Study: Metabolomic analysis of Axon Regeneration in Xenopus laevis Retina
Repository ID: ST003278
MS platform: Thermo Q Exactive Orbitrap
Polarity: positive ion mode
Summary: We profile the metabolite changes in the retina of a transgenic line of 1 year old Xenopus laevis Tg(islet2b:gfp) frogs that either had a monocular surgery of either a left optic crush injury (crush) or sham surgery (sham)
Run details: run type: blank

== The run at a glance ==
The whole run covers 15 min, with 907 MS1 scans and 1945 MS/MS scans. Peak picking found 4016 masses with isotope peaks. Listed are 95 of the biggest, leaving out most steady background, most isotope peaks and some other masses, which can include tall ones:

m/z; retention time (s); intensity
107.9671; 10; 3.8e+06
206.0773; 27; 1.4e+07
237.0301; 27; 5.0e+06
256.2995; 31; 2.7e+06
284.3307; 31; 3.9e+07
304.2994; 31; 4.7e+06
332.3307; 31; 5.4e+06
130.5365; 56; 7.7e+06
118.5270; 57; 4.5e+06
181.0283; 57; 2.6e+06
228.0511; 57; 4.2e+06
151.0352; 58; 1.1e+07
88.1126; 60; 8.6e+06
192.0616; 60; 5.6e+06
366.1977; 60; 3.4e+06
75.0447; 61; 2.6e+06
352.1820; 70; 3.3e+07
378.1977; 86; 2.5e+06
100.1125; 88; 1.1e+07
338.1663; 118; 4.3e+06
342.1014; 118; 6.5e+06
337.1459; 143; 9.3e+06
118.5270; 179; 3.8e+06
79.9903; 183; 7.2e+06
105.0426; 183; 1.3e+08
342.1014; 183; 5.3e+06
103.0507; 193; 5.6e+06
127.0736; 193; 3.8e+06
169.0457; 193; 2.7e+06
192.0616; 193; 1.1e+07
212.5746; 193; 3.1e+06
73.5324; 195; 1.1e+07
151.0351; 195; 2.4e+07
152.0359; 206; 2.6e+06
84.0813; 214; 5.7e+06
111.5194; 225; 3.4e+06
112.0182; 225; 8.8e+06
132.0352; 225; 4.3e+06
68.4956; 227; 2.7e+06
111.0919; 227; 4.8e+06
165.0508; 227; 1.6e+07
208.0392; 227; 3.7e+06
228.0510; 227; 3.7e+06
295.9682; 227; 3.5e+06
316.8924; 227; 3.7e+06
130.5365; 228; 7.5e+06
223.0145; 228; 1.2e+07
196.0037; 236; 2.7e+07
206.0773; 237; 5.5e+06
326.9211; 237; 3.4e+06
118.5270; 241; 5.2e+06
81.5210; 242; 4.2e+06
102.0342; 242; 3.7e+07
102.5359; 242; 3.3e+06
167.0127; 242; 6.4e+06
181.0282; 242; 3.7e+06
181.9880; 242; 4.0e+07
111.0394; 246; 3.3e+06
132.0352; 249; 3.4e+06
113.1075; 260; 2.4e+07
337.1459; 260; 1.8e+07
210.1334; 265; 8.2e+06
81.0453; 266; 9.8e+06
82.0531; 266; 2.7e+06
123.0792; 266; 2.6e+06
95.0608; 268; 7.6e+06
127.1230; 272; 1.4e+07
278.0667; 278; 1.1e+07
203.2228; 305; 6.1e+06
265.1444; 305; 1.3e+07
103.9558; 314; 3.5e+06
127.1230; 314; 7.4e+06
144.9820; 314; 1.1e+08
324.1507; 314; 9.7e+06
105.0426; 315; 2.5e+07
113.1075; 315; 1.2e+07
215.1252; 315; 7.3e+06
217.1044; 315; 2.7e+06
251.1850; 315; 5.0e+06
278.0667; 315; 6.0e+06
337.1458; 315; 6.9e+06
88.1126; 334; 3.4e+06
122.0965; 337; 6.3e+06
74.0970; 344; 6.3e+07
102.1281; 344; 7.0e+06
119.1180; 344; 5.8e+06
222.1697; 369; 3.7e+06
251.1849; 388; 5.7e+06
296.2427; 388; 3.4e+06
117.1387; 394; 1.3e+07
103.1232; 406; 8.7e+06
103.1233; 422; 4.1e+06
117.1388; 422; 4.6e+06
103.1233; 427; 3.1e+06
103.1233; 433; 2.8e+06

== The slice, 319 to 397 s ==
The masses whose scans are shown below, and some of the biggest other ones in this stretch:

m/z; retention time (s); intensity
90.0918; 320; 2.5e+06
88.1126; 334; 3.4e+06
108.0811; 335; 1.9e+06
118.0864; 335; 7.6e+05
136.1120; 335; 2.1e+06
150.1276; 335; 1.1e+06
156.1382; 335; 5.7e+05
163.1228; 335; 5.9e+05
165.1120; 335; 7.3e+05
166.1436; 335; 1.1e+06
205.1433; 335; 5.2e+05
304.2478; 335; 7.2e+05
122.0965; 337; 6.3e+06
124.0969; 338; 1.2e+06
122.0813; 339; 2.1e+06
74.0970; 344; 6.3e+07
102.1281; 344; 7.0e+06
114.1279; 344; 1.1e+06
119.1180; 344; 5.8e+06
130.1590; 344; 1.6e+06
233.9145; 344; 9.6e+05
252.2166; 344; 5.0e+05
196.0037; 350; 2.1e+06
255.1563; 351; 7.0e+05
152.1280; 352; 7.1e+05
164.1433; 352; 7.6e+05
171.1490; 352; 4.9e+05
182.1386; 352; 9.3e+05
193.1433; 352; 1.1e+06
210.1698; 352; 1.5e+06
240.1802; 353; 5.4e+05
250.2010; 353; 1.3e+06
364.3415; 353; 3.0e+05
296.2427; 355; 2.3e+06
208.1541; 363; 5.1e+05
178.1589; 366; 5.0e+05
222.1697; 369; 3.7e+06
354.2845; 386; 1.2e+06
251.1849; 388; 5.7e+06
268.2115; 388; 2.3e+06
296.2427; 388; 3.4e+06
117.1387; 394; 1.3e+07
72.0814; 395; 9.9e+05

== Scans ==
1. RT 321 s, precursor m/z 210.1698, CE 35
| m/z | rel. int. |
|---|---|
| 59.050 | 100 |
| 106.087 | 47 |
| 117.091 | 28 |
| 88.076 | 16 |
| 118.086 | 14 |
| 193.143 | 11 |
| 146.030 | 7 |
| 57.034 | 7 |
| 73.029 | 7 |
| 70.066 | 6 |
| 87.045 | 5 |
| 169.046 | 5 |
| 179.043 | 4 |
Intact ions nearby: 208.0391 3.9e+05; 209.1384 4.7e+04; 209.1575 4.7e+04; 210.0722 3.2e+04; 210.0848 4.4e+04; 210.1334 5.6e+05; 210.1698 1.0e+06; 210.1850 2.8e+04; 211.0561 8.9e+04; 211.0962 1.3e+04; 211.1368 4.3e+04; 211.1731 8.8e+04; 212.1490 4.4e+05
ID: Composition C9H24NO4+; not identified further. Likely class: Organooxygen compounds.
Annotated peaks:
- 57.034 = C3H5O+
- 59.050 = C3H7O+
- 73.029 = C3H5O2+
- 87.045 = C4H7O2+
- 117.091 = C6H13O2+
- 193.143 = C9H21O4+

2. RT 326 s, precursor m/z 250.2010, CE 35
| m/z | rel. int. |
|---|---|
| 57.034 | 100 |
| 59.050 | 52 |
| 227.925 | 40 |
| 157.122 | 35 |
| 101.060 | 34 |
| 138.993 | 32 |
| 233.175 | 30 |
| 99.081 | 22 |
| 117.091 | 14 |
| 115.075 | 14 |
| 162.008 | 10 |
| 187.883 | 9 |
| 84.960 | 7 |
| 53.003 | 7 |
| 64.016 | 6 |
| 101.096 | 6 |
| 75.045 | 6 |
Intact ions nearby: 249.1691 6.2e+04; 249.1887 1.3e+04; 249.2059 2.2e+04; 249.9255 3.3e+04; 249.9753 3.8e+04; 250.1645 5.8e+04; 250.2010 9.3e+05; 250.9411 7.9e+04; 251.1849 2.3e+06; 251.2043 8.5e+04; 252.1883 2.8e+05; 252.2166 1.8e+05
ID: C12H28NO4+; most likely C12H24O4 as [M+NH4]+. No structure assigned.
Annotated peaks:
- 53.003 = C3HO+
- 57.034 = C3H5O+
- 59.050 = C3H7O+
- 75.045 = C3H7O2+
- 99.081 = C6H11O+
- 101.060 = C5H9O2+
- 101.096 = C6H13O+
- 115.075 = C6H11O2+
- 117.091 = C6H13O2+
- 157.122 = C9H17O2+
- 233.175 = C12H25O4+

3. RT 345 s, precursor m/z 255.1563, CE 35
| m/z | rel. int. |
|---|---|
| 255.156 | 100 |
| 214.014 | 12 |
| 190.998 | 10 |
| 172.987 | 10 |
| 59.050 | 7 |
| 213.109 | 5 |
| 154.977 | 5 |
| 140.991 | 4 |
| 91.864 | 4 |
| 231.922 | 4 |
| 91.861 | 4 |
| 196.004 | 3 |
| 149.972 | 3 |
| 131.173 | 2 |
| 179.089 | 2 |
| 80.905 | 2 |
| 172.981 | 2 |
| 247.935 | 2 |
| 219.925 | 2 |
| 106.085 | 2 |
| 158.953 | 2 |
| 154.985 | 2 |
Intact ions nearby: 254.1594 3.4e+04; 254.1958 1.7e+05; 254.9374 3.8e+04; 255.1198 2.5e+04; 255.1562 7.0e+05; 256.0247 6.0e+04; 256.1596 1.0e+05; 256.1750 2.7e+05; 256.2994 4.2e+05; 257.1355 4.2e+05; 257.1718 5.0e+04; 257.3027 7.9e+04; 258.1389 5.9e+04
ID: Composition C12H24NaO4+; not identified further. This ion alone may not settle the call.

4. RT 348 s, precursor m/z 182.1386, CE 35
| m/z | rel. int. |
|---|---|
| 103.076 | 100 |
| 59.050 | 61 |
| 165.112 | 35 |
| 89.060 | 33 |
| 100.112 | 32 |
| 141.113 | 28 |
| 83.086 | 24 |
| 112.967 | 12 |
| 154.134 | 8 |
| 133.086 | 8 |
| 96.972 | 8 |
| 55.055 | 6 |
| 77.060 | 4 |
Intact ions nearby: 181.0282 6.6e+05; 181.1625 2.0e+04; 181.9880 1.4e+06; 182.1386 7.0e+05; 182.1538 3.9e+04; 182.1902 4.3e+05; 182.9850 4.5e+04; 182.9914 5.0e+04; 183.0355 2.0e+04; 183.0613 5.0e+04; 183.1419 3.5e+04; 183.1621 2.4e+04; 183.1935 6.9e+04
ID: Composition C7H20NO4+; not identified further. Likely class: Organooxygen compounds.
Annotated peaks:
- 55.055 = C4H7+
- 59.050 = C3H7O+
- 77.060 = C3H9O2+
- 83.086 = C6H11+
- 89.060 = C4H9O2+
- 103.076 = C5H11O2+
- 133.086 = C6H13O3+
- 165.112 = C7H17O4+

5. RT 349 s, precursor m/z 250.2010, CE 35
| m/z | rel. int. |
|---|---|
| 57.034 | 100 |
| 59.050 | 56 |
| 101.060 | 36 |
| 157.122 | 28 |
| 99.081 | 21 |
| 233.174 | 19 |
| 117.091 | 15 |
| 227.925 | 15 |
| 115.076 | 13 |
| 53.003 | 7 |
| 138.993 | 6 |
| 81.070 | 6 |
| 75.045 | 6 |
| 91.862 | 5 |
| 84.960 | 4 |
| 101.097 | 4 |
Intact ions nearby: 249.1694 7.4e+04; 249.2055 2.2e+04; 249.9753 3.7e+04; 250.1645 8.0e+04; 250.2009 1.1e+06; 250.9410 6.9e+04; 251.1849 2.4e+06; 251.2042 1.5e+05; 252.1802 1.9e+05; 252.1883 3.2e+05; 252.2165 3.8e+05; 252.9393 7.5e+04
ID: C12H28NO4+; most likely C12H24O4 as [M+NH4]+. No structure assigned.
Annotated peaks:
- 53.003 = C3HO+
- 57.034 = C3H5O+
- 59.050 = C3H7O+
- 75.045 = C3H7O2+
- 81.070 = C6H9+
- 99.081 = C6H11O+
- 101.060 = C5H9O2+
- 101.097 = C6H13O+
- 115.076 = C6H11O2+
- 117.091 = C6H13O2+
- 157.122 = C9H17O2+
- 233.174 = C12H25O4+

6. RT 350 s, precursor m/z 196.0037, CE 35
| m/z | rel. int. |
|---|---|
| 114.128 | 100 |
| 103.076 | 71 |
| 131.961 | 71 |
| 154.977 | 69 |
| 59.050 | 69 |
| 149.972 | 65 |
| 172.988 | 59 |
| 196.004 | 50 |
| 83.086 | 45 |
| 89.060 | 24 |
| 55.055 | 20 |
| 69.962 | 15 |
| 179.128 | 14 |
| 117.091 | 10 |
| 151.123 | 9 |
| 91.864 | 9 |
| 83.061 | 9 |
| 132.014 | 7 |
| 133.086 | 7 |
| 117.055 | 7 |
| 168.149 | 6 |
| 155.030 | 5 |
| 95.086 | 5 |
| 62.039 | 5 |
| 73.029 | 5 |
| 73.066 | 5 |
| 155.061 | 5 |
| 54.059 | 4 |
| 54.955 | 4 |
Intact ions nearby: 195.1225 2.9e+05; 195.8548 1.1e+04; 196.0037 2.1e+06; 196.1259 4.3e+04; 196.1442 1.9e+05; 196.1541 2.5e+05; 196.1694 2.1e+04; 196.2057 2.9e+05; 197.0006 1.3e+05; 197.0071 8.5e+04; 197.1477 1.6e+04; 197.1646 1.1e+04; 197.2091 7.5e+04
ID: No confident match or formula.

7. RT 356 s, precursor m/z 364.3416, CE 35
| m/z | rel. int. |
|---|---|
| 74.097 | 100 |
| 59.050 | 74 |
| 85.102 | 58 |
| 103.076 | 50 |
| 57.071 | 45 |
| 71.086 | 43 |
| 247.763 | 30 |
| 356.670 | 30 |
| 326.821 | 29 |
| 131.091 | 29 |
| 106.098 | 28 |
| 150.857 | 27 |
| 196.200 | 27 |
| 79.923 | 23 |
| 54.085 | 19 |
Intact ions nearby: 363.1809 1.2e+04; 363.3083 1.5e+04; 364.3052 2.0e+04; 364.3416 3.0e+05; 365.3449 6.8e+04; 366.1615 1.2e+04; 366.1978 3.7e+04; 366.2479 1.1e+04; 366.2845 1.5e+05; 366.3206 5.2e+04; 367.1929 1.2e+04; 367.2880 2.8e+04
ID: Low-mass fragments fit 106.098 C3H12N3O+, 103.076 C5H11O2+, 85.102 C6H13+, 71.086 C5H11+.

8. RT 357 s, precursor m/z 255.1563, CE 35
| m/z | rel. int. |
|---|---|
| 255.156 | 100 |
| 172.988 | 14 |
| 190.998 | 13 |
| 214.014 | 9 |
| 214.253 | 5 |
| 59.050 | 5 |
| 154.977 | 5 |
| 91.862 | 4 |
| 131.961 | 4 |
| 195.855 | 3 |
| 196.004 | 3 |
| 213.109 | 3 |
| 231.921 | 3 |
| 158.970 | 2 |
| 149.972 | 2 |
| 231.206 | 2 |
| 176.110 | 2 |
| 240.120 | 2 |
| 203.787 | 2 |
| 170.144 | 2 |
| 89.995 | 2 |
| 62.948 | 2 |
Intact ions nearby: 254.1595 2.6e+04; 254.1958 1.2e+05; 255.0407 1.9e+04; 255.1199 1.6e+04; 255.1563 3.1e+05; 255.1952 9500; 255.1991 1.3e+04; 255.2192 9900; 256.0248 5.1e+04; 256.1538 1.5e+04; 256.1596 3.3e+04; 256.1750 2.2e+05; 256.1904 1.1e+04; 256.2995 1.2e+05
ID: Composition C12H24NaO4+; not identified further. This ion alone may not settle the call.

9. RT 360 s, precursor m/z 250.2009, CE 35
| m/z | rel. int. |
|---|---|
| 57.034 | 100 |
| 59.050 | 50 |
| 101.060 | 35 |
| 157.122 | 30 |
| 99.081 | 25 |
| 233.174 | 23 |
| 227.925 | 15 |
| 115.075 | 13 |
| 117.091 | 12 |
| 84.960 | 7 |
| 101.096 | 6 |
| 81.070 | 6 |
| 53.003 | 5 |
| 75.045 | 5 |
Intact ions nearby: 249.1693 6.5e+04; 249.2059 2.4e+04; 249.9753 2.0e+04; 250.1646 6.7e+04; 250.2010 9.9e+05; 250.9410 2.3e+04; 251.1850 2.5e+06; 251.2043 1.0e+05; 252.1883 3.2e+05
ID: C12H28NO4+; most likely C12H24O4 as [M+NH4]+. No structure assigned.
Annotated peaks:
- 53.003 = C3HO+
- 57.034 = C3H5O+
- 59.050 = C3H7O+
- 75.045 = C3H7O2+
- 81.070 = C6H9+
- 99.081 = C6H11O+
- 101.060 = C5H9O2+
- 101.096 = C6H13O+
- 115.075 = C6H11O2+
- 117.091 = C6H13O2+
- 157.122 = C9H17O2+
- 233.174 = C12H25O4+

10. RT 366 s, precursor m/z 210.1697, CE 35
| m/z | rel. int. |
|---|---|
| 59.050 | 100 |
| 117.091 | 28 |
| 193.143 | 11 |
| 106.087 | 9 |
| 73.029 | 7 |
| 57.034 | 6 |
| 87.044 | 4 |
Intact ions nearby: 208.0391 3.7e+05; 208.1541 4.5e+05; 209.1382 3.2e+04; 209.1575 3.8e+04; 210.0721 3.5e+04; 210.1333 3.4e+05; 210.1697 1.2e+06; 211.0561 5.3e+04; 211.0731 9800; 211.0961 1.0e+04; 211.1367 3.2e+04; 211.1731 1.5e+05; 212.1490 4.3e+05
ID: C9H24NO4+; most likely C9H20O4 as [M+NH4]+. No structure assigned.
Annotated peaks:
- 57.034 = C3H5O+
- 59.050 = C3H7O+
- 73.029 = C3H5O2+
- 87.044 = C4H7O2+
- 117.091 = C6H13O2+
- 193.143 = C9H21O4+

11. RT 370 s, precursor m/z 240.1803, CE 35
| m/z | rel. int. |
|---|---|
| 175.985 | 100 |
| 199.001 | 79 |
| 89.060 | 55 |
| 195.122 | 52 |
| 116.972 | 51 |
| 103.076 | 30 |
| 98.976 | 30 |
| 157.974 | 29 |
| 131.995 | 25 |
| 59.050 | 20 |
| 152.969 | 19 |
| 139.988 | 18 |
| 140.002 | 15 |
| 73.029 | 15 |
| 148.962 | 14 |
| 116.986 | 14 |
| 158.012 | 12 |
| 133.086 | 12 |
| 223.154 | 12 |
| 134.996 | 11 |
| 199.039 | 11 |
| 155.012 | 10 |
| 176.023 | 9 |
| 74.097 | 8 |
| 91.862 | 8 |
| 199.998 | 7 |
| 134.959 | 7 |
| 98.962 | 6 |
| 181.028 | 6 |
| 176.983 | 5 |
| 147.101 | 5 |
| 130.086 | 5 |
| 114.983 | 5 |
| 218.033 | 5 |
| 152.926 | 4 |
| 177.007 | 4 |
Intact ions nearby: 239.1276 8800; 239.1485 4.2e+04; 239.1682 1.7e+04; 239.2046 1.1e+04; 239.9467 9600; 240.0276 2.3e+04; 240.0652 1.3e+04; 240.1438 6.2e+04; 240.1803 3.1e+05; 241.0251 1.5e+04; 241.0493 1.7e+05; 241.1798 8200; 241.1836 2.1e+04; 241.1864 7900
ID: C10H26NO5+; most likely C10H22O5 as [M+NH4]+. No structure assigned. Much of the strong signal is not assigned to this ion.

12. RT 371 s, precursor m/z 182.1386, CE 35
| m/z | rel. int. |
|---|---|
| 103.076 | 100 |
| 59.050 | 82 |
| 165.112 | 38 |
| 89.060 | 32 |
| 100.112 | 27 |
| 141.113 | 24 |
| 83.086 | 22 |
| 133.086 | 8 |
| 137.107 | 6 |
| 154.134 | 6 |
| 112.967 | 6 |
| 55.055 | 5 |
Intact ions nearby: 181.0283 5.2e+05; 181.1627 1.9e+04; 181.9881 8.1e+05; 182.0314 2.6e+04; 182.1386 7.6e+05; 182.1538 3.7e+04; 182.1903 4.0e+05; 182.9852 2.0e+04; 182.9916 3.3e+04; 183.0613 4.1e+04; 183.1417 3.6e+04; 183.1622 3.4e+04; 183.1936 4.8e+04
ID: Composition C7H20NO4+; not identified further. Likely class: Organooxygen compounds.
Annotated peaks:
- 55.055 = C4H7+
- 59.050 = C3H7O+
- 83.086 = C6H11+
- 89.060 = C4H9O2+
- 103.076 = C5H11O2+
- 133.086 = C6H13O3+
- 165.112 = C7H17O4+

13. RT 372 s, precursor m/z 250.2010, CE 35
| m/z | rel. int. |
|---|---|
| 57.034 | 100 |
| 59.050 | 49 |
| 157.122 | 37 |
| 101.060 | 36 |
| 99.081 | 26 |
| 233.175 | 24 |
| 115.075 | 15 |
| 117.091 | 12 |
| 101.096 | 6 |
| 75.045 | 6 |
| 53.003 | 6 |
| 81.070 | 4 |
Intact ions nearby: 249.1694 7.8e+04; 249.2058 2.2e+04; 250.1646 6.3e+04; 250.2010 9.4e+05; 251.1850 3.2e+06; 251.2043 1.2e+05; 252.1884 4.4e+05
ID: C12H28NO4+; most likely C12H24O4 as [M+NH4]+. No structure assigned.
Annotated peaks:
- 53.003 = C3HO+
- 57.034 = C3H5O+
- 59.050 = C3H7O+
- 75.045 = C3H7O2+
- 81.070 = C6H9+
- 99.081 = C6H11O+
- 101.060 = C5H9O2+
- 101.096 = C6H13O+
- 115.075 = C6H11O2+
- 117.091 = C6H13O2+
- 157.122 = C9H17O2+
- 233.175 = C12H25O4+

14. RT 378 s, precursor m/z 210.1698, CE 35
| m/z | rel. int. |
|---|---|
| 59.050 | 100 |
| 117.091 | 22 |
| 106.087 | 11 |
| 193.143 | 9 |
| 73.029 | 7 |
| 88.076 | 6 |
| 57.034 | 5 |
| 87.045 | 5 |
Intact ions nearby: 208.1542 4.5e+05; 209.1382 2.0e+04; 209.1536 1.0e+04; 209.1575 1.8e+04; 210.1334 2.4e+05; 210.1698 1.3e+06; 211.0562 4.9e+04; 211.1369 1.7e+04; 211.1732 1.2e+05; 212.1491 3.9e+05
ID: C9H24NO4+; most likely C9H20O4 as [M+NH4]+. No structure assigned. Likely class: Organooxygen compounds.
Annotated peaks:
- 57.034 = C3H5O+
- 59.050 = C3H7O+
- 73.029 = C3H5O2+
- 87.045 = C4H7O2+
- 117.091 = C6H13O2+
- 193.143 = C9H21O4+

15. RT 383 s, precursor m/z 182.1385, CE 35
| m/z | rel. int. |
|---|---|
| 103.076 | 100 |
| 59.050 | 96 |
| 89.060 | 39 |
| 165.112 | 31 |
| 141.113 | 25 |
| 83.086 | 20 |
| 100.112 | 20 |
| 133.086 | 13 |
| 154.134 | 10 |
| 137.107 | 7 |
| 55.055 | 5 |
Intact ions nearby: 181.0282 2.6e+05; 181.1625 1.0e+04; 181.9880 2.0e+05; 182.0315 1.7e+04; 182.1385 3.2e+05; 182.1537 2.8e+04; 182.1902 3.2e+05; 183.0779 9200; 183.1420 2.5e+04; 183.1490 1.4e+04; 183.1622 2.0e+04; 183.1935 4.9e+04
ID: [M+NH4]+ of C7H16O4; best candidate, uncertain: Triethylene glycol monomethyl ether, COCCOCCOCCO. Likely class: Organooxygen compounds. The spectrum may be mixed.
Annotated peaks:
- 55.055 = C4H7+
- 59.050 = C3H7O+
- 83.086 = C6H11+
- 89.060 = C4H9O2+
- 103.076 = C5H11O2+
- 133.086 = C6H13O3+
- 165.112 = C7H17O4+
Structure candidates for C7H16O4 [M+NH4]+, most likely first:
- Triethylene glycol monomethyl ether, COCCOCCOCCO, p=0.67
- something else, p=0.33

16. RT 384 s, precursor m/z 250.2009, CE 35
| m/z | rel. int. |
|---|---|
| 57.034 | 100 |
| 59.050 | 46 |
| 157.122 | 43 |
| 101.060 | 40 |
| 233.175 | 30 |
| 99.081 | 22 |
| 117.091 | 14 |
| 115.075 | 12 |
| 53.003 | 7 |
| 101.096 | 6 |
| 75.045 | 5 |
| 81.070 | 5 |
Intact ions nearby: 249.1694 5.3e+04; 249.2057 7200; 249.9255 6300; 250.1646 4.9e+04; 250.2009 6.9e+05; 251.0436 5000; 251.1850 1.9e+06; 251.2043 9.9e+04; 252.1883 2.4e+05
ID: C12H28NO4+; most likely C12H24O4 as [M+NH4]+. No structure assigned.
Annotated peaks:
- 53.003 = C3HO+
- 57.034 = C3H5O+
- 59.050 = C3H7O+
- 75.045 = C3H7O2+
- 81.070 = C6H9+
- 99.081 = C6H11O+
- 101.060 = C5H9O2+
- 101.096 = C6H13O+
- 115.075 = C6H11O2+
- 117.091 = C6H13O2+
- 157.122 = C9H17O2+
- 233.175 = C12H25O4+

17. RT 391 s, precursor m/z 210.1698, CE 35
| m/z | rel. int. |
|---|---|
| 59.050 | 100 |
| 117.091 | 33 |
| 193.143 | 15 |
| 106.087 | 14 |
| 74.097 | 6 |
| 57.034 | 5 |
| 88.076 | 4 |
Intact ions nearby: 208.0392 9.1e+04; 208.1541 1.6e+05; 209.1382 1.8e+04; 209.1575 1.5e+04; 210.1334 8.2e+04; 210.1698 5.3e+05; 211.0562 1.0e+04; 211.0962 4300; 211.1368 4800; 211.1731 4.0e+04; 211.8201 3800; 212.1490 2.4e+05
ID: C9H24NO4+; most likely C9H20O4 as [M+NH4]+. No structure assigned. Likely class: Organooxygen compounds.
Annotated peaks:
- 57.034 = C3H5O+
- 59.050 = C3H7O+
- 117.091 = C6H13O2+
- 193.143 = C9H21O4+

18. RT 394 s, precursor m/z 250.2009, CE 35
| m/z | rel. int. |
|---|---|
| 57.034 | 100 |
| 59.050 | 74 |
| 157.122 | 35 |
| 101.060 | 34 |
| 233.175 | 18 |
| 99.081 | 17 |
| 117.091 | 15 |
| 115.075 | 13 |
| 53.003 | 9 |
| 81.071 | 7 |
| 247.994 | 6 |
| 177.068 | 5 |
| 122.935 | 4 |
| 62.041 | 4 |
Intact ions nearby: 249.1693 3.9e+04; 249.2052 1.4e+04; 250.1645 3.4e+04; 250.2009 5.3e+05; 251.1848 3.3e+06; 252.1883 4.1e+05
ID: C12H28NO4+; most likely C12H24O4 as [M+NH4]+. No structure assigned.
Annotated peaks:
- 53.003 = C3HO+
- 57.034 = C3H5O+
- 59.050 = C3H7O+
- 81.071 = C6H9+
- 99.081 = C6H11O+
- 101.060 = C5H9O2+
- 115.075 = C6H11O2+
- 117.091 = C6H13O2+
- 157.122 = C9H17O2+
- 233.175 = C12H25O4+

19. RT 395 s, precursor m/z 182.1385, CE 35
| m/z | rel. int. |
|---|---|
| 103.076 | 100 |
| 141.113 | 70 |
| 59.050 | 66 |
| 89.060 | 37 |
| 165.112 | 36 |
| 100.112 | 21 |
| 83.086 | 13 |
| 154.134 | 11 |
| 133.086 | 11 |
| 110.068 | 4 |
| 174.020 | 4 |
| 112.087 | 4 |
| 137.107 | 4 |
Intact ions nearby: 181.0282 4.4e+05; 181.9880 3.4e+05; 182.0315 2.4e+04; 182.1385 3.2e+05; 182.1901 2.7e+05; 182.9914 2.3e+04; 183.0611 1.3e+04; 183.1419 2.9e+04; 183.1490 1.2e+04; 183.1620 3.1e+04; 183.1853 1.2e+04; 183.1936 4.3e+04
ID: Composition C7H20NO4+; not identified further. Likely class: Organooxygen compounds.
Annotated peaks:
- 59.050 = C3H7O+
- 83.086 = C6H11+
- 89.060 = C4H9O2+
- 103.076 = C5H11O2+
- 133.086 = C6H13O3+
- 165.112 = C7H17O4+

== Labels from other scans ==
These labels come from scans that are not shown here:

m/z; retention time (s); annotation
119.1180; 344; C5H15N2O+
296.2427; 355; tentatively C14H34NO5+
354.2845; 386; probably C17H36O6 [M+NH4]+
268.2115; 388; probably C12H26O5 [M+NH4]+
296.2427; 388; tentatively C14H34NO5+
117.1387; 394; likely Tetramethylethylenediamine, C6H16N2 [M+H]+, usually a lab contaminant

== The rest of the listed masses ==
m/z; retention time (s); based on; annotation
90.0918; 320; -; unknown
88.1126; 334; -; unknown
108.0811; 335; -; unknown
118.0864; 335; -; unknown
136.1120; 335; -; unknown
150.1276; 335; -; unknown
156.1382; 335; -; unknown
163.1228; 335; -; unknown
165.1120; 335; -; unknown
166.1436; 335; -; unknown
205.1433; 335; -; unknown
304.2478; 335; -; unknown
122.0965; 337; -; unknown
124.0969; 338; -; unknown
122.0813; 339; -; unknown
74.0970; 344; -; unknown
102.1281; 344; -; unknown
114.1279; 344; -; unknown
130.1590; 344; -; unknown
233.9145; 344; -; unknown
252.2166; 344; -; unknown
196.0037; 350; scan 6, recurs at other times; unknown (perhaps background, or a peak's tail)
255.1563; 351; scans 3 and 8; probably C12H24NaO4+
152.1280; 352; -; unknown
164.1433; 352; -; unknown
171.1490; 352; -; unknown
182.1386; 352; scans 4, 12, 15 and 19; tentatively Triethylene glycol monomethyl ether, C7H16O4 [M+NH4]+ (the spectrum may be mixed), usually a lab contaminant
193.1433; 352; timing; probably [M+H]+ of the molecule that gives 210.1698 (C9H20O4)
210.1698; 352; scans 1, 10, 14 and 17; probably C9H20O4 [M+NH4]+
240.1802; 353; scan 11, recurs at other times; probably C10H22O5 [M+NH4]+ (the spectrum may be mixed) (perhaps background, or a peak's tail)
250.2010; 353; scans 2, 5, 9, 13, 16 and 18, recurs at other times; probably C12H24O4 [M+NH4]+ (perhaps background, or a peak's tail)
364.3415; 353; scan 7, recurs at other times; unknown (perhaps background, or a peak's tail)
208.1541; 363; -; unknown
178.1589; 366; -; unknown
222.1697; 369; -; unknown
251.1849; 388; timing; probably [M+H]+ of the molecule that gives 268.2115 (C12H26O5)
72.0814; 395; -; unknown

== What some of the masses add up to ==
- At 352 s, 2 masses probably come from one molecule, C9H20O4: 210.1698 [M+NH4]+ and 193.1433 [M+H]+.
- At 388 s, 2 masses probably come from one molecule, C12H26O5: 268.2115 [M+NH4]+ and 251.1849 [M+H]+.